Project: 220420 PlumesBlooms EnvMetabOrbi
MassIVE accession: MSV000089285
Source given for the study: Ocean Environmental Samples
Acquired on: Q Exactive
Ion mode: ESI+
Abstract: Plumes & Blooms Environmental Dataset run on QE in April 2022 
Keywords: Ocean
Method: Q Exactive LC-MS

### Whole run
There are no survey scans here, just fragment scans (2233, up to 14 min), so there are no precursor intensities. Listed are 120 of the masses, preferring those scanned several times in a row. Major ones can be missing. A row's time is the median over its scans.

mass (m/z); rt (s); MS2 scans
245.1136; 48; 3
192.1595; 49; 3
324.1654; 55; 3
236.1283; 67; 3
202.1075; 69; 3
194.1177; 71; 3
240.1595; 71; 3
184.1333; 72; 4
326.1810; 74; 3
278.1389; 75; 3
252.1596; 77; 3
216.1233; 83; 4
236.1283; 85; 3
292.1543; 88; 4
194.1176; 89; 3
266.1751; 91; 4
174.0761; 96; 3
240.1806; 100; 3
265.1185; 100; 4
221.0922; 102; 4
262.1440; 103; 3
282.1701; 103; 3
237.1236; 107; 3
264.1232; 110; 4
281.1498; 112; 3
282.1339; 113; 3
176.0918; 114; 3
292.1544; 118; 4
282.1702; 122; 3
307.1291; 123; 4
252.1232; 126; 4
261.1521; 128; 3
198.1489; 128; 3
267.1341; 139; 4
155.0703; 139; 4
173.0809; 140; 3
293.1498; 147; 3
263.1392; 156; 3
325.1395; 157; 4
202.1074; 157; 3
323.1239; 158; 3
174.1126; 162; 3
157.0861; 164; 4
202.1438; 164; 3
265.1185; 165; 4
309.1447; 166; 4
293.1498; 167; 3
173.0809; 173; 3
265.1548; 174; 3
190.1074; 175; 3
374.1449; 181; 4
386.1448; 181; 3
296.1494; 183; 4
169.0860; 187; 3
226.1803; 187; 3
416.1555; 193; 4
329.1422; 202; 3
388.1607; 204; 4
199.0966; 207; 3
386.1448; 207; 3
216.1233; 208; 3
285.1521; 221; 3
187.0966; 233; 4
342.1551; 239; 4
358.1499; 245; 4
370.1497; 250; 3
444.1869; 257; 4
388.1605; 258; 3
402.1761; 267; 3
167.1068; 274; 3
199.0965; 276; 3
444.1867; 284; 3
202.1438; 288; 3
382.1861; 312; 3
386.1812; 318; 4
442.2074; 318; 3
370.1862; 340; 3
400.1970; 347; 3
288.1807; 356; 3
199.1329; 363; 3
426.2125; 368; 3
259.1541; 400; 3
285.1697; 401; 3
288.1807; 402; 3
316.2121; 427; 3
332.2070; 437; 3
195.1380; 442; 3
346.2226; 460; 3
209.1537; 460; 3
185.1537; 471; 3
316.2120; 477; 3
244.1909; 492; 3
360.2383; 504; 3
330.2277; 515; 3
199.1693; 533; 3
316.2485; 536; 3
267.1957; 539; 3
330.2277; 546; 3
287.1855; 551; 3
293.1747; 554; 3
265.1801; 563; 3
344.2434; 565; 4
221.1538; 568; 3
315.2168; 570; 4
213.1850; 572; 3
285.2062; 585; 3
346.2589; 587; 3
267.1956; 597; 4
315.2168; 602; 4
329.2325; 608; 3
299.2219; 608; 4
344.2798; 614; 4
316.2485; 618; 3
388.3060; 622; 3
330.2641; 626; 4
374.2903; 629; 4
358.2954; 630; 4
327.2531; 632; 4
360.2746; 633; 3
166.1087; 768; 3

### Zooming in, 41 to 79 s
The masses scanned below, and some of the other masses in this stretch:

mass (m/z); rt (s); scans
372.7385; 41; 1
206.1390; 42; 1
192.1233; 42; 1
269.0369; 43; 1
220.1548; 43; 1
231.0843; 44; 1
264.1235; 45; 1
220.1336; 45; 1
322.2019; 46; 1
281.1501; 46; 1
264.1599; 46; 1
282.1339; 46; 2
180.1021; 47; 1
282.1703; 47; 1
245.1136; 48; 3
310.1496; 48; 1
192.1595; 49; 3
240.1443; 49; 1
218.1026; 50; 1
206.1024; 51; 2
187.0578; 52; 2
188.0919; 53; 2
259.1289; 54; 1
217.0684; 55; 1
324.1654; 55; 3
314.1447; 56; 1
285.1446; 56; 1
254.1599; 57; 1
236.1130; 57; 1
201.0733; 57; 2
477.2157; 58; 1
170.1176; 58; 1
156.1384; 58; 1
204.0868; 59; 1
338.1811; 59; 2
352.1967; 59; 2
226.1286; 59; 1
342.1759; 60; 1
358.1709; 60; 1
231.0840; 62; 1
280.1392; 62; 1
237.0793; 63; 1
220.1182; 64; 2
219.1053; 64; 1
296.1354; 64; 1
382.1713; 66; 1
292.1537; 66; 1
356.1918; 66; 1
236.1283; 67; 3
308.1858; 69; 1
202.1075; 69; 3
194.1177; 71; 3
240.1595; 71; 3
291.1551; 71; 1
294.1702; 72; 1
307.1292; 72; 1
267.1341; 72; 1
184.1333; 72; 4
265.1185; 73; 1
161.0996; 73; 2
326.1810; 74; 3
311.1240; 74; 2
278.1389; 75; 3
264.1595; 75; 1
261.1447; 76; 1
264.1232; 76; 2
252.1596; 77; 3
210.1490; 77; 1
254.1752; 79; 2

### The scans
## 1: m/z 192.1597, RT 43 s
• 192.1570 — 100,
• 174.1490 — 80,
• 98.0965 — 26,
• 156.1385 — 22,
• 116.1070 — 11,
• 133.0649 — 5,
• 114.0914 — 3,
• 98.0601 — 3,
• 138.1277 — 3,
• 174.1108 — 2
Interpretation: [M+H]+ of Triisopropanolamine (C9H21NO3); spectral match. CC(O)CN(CC(C)O)CC(C)O.
Peaks:
- m/z 174.1490 C9H20NO2+
- m/z 156.1385 C9H18NO+
- m/z 138.1277 C9H16N+
- m/z 116.1070 C6H14NO+
- m/z 114.0914 C6H12NO+
- m/z 98.0965 C6H12N+

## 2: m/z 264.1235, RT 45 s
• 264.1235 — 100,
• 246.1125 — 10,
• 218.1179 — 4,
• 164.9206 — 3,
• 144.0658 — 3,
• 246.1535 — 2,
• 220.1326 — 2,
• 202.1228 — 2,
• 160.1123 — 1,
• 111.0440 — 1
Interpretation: Ion formula C14H18NO4+; adduct and structure open.
Peaks:
- m/z 264.1235 C14H18NO4+ (precursor)
- m/z 246.1125 C14H16NO3+
- m/z 220.1326 C13H18NO2+
- m/z 218.1179 C13H16NO2+
- m/z 202.1228 C13H16NO+
- m/z 160.1123 C11H14N+
- m/z 144.0658 C6H10NO3+
- m/z 111.0440 C6H7O2+

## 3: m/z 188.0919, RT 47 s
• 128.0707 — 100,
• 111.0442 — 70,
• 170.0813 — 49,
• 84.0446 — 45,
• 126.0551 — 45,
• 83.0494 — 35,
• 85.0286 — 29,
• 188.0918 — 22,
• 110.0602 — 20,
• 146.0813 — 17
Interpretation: Ion formula C8H14NO4+; adduct and structure open. Likely class: Organooxygen compounds.
Peaks:
- m/z 188.0918 C8H14NO4+ (precursor)
- m/z 170.0813 C8H12NO3+
- m/z 146.0813 C6H12NO3+
- m/z 128.0707 C6H10NO2+
- m/z 126.0551 C6H8NO2+
- m/z 111.0442 C6H7O2+
- m/z 110.0602 C6H8NO+
- m/z 85.0286 C4H5O2+
- m/z 84.0446 C4H6NO+
- m/z 83.0494 C5H7O+

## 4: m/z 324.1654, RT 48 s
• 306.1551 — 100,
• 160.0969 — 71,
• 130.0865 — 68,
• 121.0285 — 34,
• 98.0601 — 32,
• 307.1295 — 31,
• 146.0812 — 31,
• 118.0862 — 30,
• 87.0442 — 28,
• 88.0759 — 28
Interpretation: Ion formula C13H26NO8+; adduct and structure open.
Peaks:
- m/z 306.1551 C13H24NO7+
- m/z 160.0969 C7H14NO3+
- m/z 146.0812 C6H12NO3+
- m/z 130.0865 C6H12NO2+
- m/z 121.0285 C7H5O2+
- m/z 118.0862 C5H12NO2+
- m/z 98.0601 C5H8NO+
- m/z 88.0759 C4H10NO+
- m/z 87.0442 C4H7O2+

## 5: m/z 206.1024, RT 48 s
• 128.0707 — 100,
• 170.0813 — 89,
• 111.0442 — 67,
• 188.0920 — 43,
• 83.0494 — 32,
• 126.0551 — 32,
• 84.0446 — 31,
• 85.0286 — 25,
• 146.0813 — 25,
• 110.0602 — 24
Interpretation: Ion C8H16NO5+, likely [M+H]+ of C8H15NO5; structure open.
Peaks:
- m/z 188.0920 C8H14NO4+
- m/z 170.0813 C8H12NO3+
- m/z 146.0813 C6H12NO3+
- m/z 128.0707 C6H10NO2+
- m/z 126.0551 C6H8NO2+
- m/z 111.0442 C6H7O2+
- m/z 110.0602 C6H8NO+
- m/z 85.0286 C4H5O2+
- m/z 84.0446 C4H6NO+
- m/z 83.0494 C5H7O+

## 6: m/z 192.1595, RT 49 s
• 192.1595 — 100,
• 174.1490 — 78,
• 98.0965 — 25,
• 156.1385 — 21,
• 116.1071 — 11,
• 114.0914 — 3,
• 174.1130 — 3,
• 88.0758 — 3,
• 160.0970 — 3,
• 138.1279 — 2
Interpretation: Ion formula C9H22NO3+; adduct and structure open.
Peaks:
- m/z 192.1595 C9H22NO3+ (precursor)
- m/z 174.1490 C9H20NO2+
- m/z 156.1385 C9H18NO+
- m/z 116.1071 C6H14NO+
- m/z 98.0965 C6H12N+

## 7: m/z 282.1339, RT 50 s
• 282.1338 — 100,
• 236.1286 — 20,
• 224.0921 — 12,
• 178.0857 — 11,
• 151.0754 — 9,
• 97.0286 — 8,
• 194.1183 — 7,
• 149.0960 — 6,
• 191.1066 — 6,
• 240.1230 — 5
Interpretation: Ion C14H20NO5+, likely [M+H]+ of C14H19NO5; structure open.
Peaks:
- m/z 282.1338 C14H20NO5+ (precursor)
- m/z 240.1230 C12H18NO4+
- m/z 236.1286 C13H18NO3+
- m/z 224.0921 C11H14NO4+
- m/z 194.1183 C11H16NO2+
- m/z 191.1066 C12H15O2+
- m/z 178.0857 C10H12NO2+
- m/z 151.0754 C9H11O2+
- m/z 149.0960 C10H13O+
- m/z 97.0286 C5H5O2+

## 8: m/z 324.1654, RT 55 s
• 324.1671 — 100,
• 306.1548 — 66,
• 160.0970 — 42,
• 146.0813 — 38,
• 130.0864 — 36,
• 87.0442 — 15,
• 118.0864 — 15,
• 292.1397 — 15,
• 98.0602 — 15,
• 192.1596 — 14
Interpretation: Ion formula C13H26NO8+; adduct and structure open.
Peaks:
- m/z 324.1671 C13H26NO8+ (precursor)
- m/z 306.1548 C13H24NO7+
- m/z 292.1397 C12H22NO7+
- m/z 192.1596 C9H22NO3+
- m/z 160.0970 C7H14NO3+
- m/z 146.0813 C6H12NO3+
- m/z 130.0864 C6H12NO2+
- m/z 118.0864 C5H12NO2+
- m/z 98.0602 C5H8NO+
- m/z 87.0442 C4H7O2+

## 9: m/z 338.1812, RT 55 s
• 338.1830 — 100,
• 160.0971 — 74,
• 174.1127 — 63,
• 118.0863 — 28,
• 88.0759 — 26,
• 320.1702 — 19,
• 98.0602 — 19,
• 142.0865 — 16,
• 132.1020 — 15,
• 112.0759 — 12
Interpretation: Ion formula C14H28NO8+; adduct and structure open.
Peaks:
- m/z 338.1830 C14H28NO8+ (precursor)
- m/z 320.1702 C14H26NO7+
- m/z 174.1127 C8H16NO3+
- m/z 160.0971 C7H14NO3+
- m/z 142.0865 C7H12NO2+
- m/z 132.1020 C6H14NO2+
- m/z 118.0863 C5H12NO2+
- m/z 112.0759 C6H10NO+
- m/z 98.0602 C5H8NO+
- m/z 88.0759 C4H10NO+

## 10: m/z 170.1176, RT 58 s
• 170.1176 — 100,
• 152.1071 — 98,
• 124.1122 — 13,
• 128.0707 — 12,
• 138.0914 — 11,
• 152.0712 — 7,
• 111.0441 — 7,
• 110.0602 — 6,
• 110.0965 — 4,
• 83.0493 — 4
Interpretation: Ion C9H16NO2+, likely [M+H]+ of C9H15NO2; structure open.
Peaks:
- m/z 170.1176 C9H16NO2+ (precursor)
- m/z 152.1071 C9H14NO+
- m/z 138.0914 C8H12NO+
- m/z 128.0707 C6H10NO2+
- m/z 124.1122 C8H14N+
- m/z 111.0441 C6H7O2+
- m/z 110.0965 C7H12N+
- m/z 110.0602 C6H8NO+

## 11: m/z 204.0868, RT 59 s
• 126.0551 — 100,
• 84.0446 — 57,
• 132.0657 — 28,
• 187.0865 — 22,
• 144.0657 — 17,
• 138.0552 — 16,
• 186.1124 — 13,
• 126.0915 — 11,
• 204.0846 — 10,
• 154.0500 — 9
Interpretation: Ion formula C8H14NO5+; adduct and structure open. May be an in-source fragment.
Peaks:
- m/z 204.0846 C8H14NO5+ (precursor)
- m/z 154.0500 C7H8NO3+
- m/z 144.0657 C6H10NO3+
- m/z 138.0552 C7H8NO2+
- m/z 132.0657 C5H10NO3+
- m/z 126.0915 C7H12NO+
- m/z 126.0551 C6H8NO2+
- m/z 84.0446 C4H6NO+

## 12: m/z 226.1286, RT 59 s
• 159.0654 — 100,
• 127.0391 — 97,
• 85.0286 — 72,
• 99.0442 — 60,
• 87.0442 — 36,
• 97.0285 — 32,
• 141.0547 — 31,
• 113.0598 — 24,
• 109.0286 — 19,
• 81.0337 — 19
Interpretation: Ion C8H20NO6+, likely [M+NH4]+ of C8H16O6; structure open. Likely class: Organooxygen compounds.
Peaks:
- m/z 159.0654 C7H11O4+
- m/z 141.0547 C7H9O3+
- m/z 127.0391 C6H7O3+
- m/z 113.0598 C6H9O2+
- m/z 109.0286 C6H5O2+
- m/z 99.0442 C5H7O2+
- m/z 97.0285 C5H5O2+
- m/z 87.0442 C4H7O2+
- m/z 85.0286 C4H5O2+
- m/z 81.0337 C5H5O+

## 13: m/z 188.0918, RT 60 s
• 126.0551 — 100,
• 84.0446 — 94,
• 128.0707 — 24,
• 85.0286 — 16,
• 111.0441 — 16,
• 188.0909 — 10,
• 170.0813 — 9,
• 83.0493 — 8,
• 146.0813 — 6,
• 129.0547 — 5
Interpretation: Appears at about the same time as scan 5, and together they fit one molecule, C8H15NO5, as [M+H]+ there and [M+H-H2O]+ here. The ion is then C8H14NO4+.
Peaks:
- m/z 188.0909 C8H14NO4+ (precursor)
- m/z 170.0813 C8H12NO3+
- m/z 146.0813 C6H12NO3+
- m/z 129.0547 C6H9O3+
- m/z 128.0707 C6H10NO2+
- m/z 126.0551 C6H8NO2+
- m/z 111.0441 C6H7O2+
- m/z 85.0286 C4H5O2+
- m/z 84.0446 C4H6NO+
- m/z 83.0493 C5H7O+

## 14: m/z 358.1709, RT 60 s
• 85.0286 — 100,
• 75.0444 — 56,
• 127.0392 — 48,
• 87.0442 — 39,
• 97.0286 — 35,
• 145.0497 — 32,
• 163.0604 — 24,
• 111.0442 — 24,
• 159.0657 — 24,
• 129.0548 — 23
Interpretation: Ion C13H28NO10+, likely [M+NH4]+ of C13H24O10; structure open. Likely class: Organooxygen compounds.
Peaks:
- m/z 163.0604 C6H11O5+
- m/z 159.0657 C7H11O4+
- m/z 145.0497 C6H9O4+
- m/z 129.0548 C6H9O3+
- m/z 127.0392 C6H7O3+
- m/z 111.0442 C6H7O2+
- m/z 97.0286 C5H5O2+
- m/z 87.0442 C4H7O2+
- m/z 85.0286 C4H5O2+
- m/z 75.0444 C3H7O2+

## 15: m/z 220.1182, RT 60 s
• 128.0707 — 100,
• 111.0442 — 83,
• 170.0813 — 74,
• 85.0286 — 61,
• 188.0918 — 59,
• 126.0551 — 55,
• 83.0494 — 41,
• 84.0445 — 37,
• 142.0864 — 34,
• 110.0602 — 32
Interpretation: Ion C9H18NO5+, likely [M+H]+ of C9H17NO5; structure open. Likely class: Organooxygen compounds.
Peaks:
- m/z 188.0918 C8H14NO4+
- m/z 170.0813 C8H12NO3+
- m/z 142.0864 C7H12NO2+
- m/z 128.0707 C6H10NO2+
- m/z 126.0551 C6H8NO2+
- m/z 111.0442 C6H7O2+
- m/z 110.0602 C6H8NO+
- m/z 85.0286 C4H5O2+
- m/z 84.0445 C4H6NO+
- m/z 83.0494 C5H7O+

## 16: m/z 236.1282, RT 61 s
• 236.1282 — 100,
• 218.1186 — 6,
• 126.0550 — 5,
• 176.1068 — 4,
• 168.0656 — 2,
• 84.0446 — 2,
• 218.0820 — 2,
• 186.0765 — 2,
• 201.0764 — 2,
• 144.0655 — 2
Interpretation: Ion formula C13H18NO3+; adduct and structure open.
Peaks:
- m/z 236.1282 C13H18NO3+ (precursor)
- m/z 218.1186 C13H16NO2+
- m/z 176.1068 C11H14NO+
- m/z 168.0656 C8H10NO3+
- m/z 144.0655 C6H10NO3+
- m/z 126.0550 C6H8NO2+
- m/z 84.0446 C4H6NO+

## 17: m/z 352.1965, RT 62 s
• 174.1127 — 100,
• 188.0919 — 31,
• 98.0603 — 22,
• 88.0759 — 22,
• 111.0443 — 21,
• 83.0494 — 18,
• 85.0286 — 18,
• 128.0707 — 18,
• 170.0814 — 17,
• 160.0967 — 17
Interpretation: Ion formula C15H30NO8+; adduct and structure open. Likely class: Organooxygen compounds.
Peaks:
- m/z 188.0919 C8H14NO4+
- m/z 174.1127 C8H16NO3+
- m/z 170.0814 C8H12NO3+
- m/z 160.0967 C7H14NO3+
- m/z 128.0707 C6H10NO2+
- m/z 111.0443 C6H7O2+
- m/z 98.0603 C5H8NO+
- m/z 88.0759 C4H10NO+
- m/z 85.0286 C4H5O2+
- m/z 83.0494 C5H7O+

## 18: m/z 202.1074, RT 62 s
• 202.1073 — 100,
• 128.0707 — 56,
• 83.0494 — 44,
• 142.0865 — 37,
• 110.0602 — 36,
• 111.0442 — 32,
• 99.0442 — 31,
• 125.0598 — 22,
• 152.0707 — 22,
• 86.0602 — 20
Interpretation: Ion formula C9H16NO4+; adduct and structure open.
Peaks:
- m/z 202.1073 C9H16NO4+ (precursor)
- m/z 152.0707 C8H10NO2+
- m/z 142.0865 C7H12NO2+
- m/z 128.0707 C6H10NO2+
- m/z 125.0598 C7H9O2+
- m/z 111.0442 C6H7O2+
- m/z 110.0602 C6H8NO+
- m/z 99.0442 C5H7O2+
- m/z 86.0602 C4H8NO+
- m/z 83.0494 C5H7O+

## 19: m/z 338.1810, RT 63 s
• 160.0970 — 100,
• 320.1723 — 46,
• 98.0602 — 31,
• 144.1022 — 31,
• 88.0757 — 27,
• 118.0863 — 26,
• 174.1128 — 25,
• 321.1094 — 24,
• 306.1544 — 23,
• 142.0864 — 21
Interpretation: Ion C14H28NO8+, likely [M+H]+ of C14H27NO8; structure open. Likely class: Organooxygen compounds.
Peaks:
- m/z 306.1544 C13H24NO7+
- m/z 174.1128 C8H16NO3+
- m/z 160.0970 C7H14NO3+
- m/z 144.1022 C7H14NO2+
- m/z 142.0864 C7H12NO2+
- m/z 118.0863 C5H12NO2+
- m/z 98.0602 C5H8NO+
- m/z 88.0757 C4H10NO+

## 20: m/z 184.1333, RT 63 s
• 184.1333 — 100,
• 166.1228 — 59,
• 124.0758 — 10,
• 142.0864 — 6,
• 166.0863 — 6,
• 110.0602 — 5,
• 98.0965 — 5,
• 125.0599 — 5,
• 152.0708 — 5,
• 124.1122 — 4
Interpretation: Ion C10H18NO2+, likely [M+H]+ of C10H17NO2; structure open.
Peaks:
- m/z 184.1333 C10H18NO2+ (precursor)
- m/z 166.1228 C10H16NO+
- m/z 142.0864 C7H12NO2+
- m/z 125.0599 C7H9O2+
- m/z 124.1122 C8H14N+
- m/z 124.0758 C7H10NO+
- m/z 110.0602 C6H8NO+
- m/z 98.0965 C6H12N+

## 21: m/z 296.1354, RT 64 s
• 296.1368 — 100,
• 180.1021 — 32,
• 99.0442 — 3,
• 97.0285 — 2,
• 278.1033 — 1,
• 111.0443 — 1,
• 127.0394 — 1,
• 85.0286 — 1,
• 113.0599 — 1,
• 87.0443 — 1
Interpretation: Ion C12H18N5O4+; neutral C12H17N5O4, RDBE 7; structure open.
Peaks:
- m/z 296.1368 C12H18N5O4+ (precursor)
- m/z 180.1021 C10H14NO2+
- m/z 127.0394 C6H7O3+
- m/z 111.0443 C6H7O2+
- m/z 99.0442 C5H7O2+
- m/z 97.0285 C5H5O2+

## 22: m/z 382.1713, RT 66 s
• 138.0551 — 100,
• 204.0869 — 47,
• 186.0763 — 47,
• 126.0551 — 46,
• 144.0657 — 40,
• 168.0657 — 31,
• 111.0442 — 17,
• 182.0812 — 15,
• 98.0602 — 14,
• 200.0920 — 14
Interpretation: Ion C15H28NO10+, likely [M+H]+ of C15H27NO10; structure open. Likely class: Organooxygen compounds.
Peaks:
- m/z 204.0869 C8H14NO5+
- m/z 200.0920 C9H14NO4+
- m/z 186.0763 C8H12NO4+
- m/z 182.0812 C9H12NO3+
- m/z 168.0657 C8H10NO3+
- m/z 144.0657 C6H10NO3+
- m/z 138.0551 C7H8NO2+
- m/z 126.0551 C6H8NO2+
- m/z 111.0442 C6H7O2+
- m/z 98.0602 C5H8NO+

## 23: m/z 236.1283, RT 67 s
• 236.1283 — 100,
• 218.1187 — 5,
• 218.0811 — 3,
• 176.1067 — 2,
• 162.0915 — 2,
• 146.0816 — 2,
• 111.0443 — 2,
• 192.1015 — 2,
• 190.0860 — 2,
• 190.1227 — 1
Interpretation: Ion formula C13H18NO3+; adduct and structure open.
Peaks:
- m/z 236.1283 C13H18NO3+ (precursor)
- m/z 218.1187 C13H16NO2+
- m/z 192.1015 C11H14NO2+
- m/z 190.1227 C12H16NO+
- m/z 190.0860 C11H12NO2+
- m/z 176.1067 C11H14NO+
- m/z 162.0915 C10H12NO+
- m/z 146.0816 C6H12NO3+
- m/z 111.0443 C6H7O2+

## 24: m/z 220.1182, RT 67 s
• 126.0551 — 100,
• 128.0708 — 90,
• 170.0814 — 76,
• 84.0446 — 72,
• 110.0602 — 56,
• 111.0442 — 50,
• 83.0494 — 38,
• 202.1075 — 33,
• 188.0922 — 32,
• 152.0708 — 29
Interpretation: Ion C9H18NO5+, likely [M+H]+ of C9H17NO5; structure open. Likely class: Organooxygen compounds.
Peaks:
- m/z 202.1075 C9H16NO4+
- m/z 188.0922 C8H14NO4+
- m/z 170.0814 C8H12NO3+
- m/z 152.0708 C8H10NO2+
- m/z 128.0708 C6H10NO2+
- m/z 126.0551 C6H8NO2+
- m/z 111.0442 C6H7O2+
- m/z 110.0602 C6H8NO+
- m/z 84.0446 C4H6NO+
- m/z 83.0494 C5H7O+

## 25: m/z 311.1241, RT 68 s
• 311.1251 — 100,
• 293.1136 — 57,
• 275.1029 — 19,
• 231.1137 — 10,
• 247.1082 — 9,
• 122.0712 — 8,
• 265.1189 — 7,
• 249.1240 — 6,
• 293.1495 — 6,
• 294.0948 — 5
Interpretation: Ion formula C14H19N2O6+; adduct and structure open.
Peaks:
- m/z 311.1251 C14H19N2O6+ (precursor)
- m/z 293.1136 C14H17N2O5+
- m/z 275.1029 C14H15N2O4+
- m/z 265.1189 C13H17N2O4+
- m/z 249.1240 C13H17N2O3+
- m/z 247.1082 C13H15N2O3+
- m/z 231.1137 C13H15N2O2+

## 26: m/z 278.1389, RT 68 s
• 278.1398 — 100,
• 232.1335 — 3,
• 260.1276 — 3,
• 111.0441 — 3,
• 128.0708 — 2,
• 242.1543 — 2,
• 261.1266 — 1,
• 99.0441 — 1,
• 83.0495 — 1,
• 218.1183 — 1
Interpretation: Ion formula C15H20NO4+; adduct and structure open.
Peaks:
- m/z 278.1398 C15H20NO4+ (precursor)
- m/z 260.1276 C15H18NO3+
- m/z 232.1335 C14H18NO2+
- m/z 218.1183 C13H16NO2+
- m/z 128.0708 C6H10NO2+
- m/z 111.0441 C6H7O2+
- m/z 99.0441 C5H7O2+
- m/z 83.0495 C5H7O+

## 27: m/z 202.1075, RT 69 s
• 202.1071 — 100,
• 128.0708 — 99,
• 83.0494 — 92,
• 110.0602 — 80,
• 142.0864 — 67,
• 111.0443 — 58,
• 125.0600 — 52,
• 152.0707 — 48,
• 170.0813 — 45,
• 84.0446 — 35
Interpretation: Ion formula C9H16NO4+; adduct and structure open.
Peaks:
- m/z 202.1071 C9H16NO4+ (precursor)
- m/z 170.0813 C8H12NO3+
- m/z 152.0707 C8H10NO2+
- m/z 142.0864 C7H12NO2+
- m/z 128.0708 C6H10NO2+
- m/z 125.0600 C7H9O2+
- m/z 111.0443 C6H7O2+
- m/z 110.0602 C6H8NO+
- m/z 84.0446 C4H6NO+
- m/z 83.0494 C5H7O+

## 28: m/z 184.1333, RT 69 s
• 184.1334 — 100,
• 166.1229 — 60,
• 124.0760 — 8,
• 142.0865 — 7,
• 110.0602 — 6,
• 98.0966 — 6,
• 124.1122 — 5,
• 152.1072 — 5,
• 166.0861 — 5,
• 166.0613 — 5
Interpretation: Ion formula C10H18NO2+; adduct and structure open.
Peaks:
- m/z 184.1334 C10H18NO2+ (precursor)
- m/z 166.1229 C10H16NO+
- m/z 152.1072 C9H14NO+
- m/z 142.0865 C7H12NO2+
- m/z 124.1122 C8H14N+
- m/z 124.0760 C7H10NO+
- m/z 110.0602 C6H8NO+
- m/z 98.0966 C6H12N+

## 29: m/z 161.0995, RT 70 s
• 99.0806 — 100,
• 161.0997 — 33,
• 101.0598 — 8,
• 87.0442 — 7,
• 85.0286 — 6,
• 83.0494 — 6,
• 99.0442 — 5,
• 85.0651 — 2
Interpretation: Ion formula C8H17OS+; adduct and structure open.
Structure candidates for C8H17OS [M]+, most likely first:
- 0.06 CCCC(=O)CC[S+](C)C (in silico)
- 0.04 CC(=O)CCCC[S+](C)C (in silico)
- 0.03 CC(C)C(=O)CC[S+](C)C (in silico)
- 0.87 none of these
Peaks:
- m/z 161.0997 C8H17OS+ (precursor)
- m/z 99.0806 C6H11O+
- m/z 83.0494 C5H7O+

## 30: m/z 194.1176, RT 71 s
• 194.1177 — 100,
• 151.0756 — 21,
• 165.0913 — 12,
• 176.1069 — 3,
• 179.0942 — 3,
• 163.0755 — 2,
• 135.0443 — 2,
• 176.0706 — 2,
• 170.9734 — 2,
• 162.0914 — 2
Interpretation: Ion formula C11H16NO2+; adduct and structure open. Likely class: Tetrahydroisoquinolines.
Peaks:
- m/z 194.1177 C11H16NO2+ (precursor)
- m/z 179.0942 C10H13NO2+•
- m/z 176.1069 C11H14NO+
- m/z 165.0913 C10H13O2+
- m/z 163.0755 C10H11O2+
- m/z 162.0914 C10H12NO+
- m/z 151.0756 C9H11O2+
- m/z 135.0443 C8H7O2+

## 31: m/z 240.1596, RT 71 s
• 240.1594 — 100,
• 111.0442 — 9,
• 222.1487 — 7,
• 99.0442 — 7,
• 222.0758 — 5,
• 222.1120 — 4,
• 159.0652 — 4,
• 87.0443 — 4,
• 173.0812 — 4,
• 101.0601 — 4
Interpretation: Ion C13H22NO3+, likely [M+H]+ of C13H21NO3; structure open.
Peaks:
- m/z 240.1594 C13H22NO3+ (precursor)
- m/z 222.1487 C13H20NO2+
- m/z 111.0442 C6H7O2+
- m/z 101.0601 C5H9O2+
- m/z 99.0442 C5H7O2+
- m/z 87.0443 C4H7O2+

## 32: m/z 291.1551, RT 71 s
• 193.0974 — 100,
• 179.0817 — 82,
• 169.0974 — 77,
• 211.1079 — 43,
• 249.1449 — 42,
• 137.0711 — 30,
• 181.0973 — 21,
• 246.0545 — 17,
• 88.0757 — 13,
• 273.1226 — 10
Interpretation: Ion C12H23N2O6+, likely [M+H]+ of C12H22N2O6; structure open.
Peaks:
- m/z 249.1449 C10H21N2O5+
- m/z 211.1079 C10H15N2O3+
- m/z 193.0974 C10H13N2O2+
- m/z 181.0973 C9H13N2O2+
- m/z 179.0817 C9H11N2O2+
- m/z 169.0974 C8H13N2O2+
- m/z 137.0711 C7H9N2O+
- m/z 88.0757 C4H10NO+

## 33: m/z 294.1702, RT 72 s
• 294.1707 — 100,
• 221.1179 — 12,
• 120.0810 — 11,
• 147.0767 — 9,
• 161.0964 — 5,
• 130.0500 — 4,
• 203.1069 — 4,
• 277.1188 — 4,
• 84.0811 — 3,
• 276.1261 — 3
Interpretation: Ion formula C16H24NO4+; adduct and structure open.
Peaks:
- m/z 294.1707 C16H24NO4+ (precursor)
- m/z 221.1179 C13H17O3+
- m/z 203.1069 C13H15O2+
- m/z 161.0964 C11H13O+
- m/z 130.0500 C5H8NO3+
- m/z 120.0810 C8H10N+
- m/z 84.0811 C5H10N+

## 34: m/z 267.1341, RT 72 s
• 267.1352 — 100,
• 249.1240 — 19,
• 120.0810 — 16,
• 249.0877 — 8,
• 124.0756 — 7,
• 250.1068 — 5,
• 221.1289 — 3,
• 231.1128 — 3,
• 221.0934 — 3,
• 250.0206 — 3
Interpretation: Ion formula C13H19N2O4+; adduct and structure open.
Peaks:
- m/z 267.1352 C13H19N2O4+ (precursor)
- m/z 250.1068 C13H16NO4+
- m/z 249.1240 C13H17N2O3+
- m/z 231.1128 C13H15N2O2+
- m/z 221.1289 C12H17N2O2+
- m/z 124.0756 C7H10NO+
- m/z 120.0810 C8H10N+

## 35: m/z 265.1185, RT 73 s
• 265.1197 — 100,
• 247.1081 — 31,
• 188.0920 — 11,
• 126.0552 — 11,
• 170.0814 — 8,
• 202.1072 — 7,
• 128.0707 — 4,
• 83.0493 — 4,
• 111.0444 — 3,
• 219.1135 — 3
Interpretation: Ion formula C13H17N2O4+; adduct and structure open.
Peaks:
- m/z 265.1197 C13H17N2O4+ (precursor)
- m/z 247.1081 C13H15N2O3+
- m/z 219.1135 C12H15N2O2+
- m/z 188.0920 C8H14NO4+
- m/z 170.0814 C8H12NO3+
- m/z 128.0707 C6H10NO2+
- m/z 126.0552 C6H8NO2+
- m/z 111.0444 C6H7O2+
- m/z 83.0493 C5H7O+

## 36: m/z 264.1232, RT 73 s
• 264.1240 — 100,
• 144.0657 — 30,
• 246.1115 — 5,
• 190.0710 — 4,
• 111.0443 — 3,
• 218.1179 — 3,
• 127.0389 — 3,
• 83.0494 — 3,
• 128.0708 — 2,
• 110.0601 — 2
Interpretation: Ion formula C14H18NO4+; adduct and structure open.
Peaks:
- m/z 264.1240 C14H18NO4+ (precursor)
- m/z 218.1179 C13H16NO2+
- m/z 144.0657 C6H10NO3+
- m/z 128.0708 C6H10NO2+
- m/z 127.0389 C6H7O3+
- m/z 111.0443 C6H7O2+
- m/z 110.0601 C6H8NO+
- m/z 83.0494 C5H7O+

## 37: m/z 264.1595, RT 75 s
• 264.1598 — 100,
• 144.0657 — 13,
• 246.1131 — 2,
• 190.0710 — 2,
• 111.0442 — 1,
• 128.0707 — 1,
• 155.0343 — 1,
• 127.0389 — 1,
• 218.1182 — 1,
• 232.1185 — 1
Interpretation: Ion formula C15H22NO3+; adduct and structure open.
Peaks:
- m/z 264.1598 C15H22NO3+ (precursor)
- m/z 218.1182 C13H16NO2+
- m/z 144.0657 C6H10NO3+
- m/z 128.0707 C6H10NO2+
- m/z 127.0389 C6H7O3+
- m/z 111.0442 C6H7O2+

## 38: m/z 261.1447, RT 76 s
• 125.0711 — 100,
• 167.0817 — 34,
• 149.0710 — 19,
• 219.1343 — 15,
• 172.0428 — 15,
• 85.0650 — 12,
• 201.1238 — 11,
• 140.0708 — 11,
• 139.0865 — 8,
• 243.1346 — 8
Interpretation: Ion C11H21N2O5+, likely [M+H]+ of C11H20N2O5; structure open.
Peaks:
- m/z 243.1346 C11H19N2O4+
- m/z 219.1343 C9H19N2O4+
- m/z 201.1238 C9H17N2O3+
- m/z 167.0817 C8H11N2O2+
- m/z 149.0710 C8H9N2O+
- m/z 140.0708 C7H10NO2+
- m/z 139.0865 C7H11N2O+
- m/z 125.0711 C6H9N2O+
- m/z 85.0650 C5H9O+

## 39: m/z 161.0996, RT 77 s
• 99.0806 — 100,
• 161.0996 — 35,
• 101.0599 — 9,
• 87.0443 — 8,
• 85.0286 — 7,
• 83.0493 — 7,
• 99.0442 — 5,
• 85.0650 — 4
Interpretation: Ion formula C8H17OS+; adduct and structure open.
Structure candidates for C8H17OS [M]+, most likely first:
- 0.06 CCCC(=O)CC[S+](C)C (in silico)
- 0.04 CC(=O)CCCC[S+](C)C (in silico)
- 0.03 CC(C)C(=O)CC[S+](C)C (in silico)
- 0.87 none of these
Peaks:
- m/z 161.0996 C8H17OS+ (precursor)
- m/z 99.0806 C6H11O+
- m/z 83.0493 C5H7O+

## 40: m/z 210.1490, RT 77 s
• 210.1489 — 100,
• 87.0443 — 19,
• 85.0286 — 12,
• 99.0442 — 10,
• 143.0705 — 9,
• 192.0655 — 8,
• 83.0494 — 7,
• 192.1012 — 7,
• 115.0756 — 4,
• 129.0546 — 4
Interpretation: Ion formula C12H20NO2+; adduct and structure open.
Peaks:
- m/z 210.1489 C12H20NO2+ (precursor)
- m/z 115.0756 C6H11O2+
- m/z 99.0442 C5H7O2+
- m/z 87.0443 C4H7O2+
- m/z 85.0286 C4H5O2+
- m/z 83.0494 C5H7O+

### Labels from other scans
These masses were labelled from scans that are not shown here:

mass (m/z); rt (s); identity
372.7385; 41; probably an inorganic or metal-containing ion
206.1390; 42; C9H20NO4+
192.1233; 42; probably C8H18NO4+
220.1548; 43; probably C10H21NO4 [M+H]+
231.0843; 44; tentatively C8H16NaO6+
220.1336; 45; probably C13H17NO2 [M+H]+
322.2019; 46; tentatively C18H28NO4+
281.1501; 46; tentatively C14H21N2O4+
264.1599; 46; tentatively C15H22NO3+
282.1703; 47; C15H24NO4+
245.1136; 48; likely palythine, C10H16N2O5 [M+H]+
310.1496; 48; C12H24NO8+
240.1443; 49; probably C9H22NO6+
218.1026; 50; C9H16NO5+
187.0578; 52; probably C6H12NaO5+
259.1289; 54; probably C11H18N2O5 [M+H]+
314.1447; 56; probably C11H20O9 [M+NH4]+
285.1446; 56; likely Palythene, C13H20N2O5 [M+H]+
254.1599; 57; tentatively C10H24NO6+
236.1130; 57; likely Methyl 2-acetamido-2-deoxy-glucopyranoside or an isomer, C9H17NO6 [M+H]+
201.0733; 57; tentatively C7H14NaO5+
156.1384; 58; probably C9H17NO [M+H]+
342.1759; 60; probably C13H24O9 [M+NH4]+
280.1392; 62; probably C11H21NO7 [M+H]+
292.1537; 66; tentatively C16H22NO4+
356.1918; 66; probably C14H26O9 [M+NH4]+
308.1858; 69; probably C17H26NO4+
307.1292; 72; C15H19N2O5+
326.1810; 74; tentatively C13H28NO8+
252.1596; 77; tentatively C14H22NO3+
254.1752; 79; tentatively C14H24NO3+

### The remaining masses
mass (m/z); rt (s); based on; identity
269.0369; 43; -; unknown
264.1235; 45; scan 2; C14H18NO4+
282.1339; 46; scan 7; probably C14H19NO5 [M+H]+
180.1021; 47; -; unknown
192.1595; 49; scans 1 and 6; putatively Triisopropanolamine, C9H21NO3 [M+H]+, usually a lab contaminant
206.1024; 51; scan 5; probably C8H15NO5 [M+H]+
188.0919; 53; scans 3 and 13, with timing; probably [M+H-H2O]+ of the molecule that gives 206.1024 (C8H15NO5)
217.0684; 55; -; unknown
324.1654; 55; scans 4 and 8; C13H26NO8+
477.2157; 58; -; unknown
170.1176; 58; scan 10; probably C9H15NO2 [M+H]+
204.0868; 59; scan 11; C8H14NO5+
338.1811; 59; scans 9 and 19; probably C14H27NO8 [M+H]+
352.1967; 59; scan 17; C15H30NO8+
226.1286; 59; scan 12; probably C8H16O6 [M+NH4]+
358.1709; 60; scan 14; probably C13H24O10 [M+NH4]+
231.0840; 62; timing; probably [M+Na]+ of the molecule that gives 226.1286 (C8H16O6)
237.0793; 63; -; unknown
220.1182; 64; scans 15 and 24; probably C9H17NO5 [M+H]+
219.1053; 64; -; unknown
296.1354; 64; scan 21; C12H18N5O4+
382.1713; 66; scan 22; probably C15H27NO10 [M+H]+
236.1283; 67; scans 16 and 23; C13H18NO3+
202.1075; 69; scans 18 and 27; C9H16NO4+
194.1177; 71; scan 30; C11H16NO2+
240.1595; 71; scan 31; probably C13H21NO3 [M+H]+
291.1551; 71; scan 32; probably C12H22N2O6 [M+H]+
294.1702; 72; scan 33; C16H24NO4+
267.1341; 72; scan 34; C13H19N2O4+
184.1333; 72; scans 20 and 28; probably C10H17NO2 [M+H]+
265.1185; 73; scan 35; C13H17N2O4+
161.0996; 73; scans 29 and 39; C8H17OS+
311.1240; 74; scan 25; C14H19N2O6+
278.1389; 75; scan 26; C15H20NO4+
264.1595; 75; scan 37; C15H22NO3+
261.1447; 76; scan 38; probably C11H20N2O5 [M+H]+
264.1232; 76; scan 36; C14H18NO4+
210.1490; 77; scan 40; C12H20NO2+

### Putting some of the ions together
- At 51 s, 2 masses probably come from one molecule, C8H15NO5: 206.1024 [M+H]+ and 188.0919 [M+H-H2O]+.
- At 59 s, 2 masses probably come from one molecule, C8H16O6: 226.1286 [M+NH4]+ and 231.0840 [M+Na]+.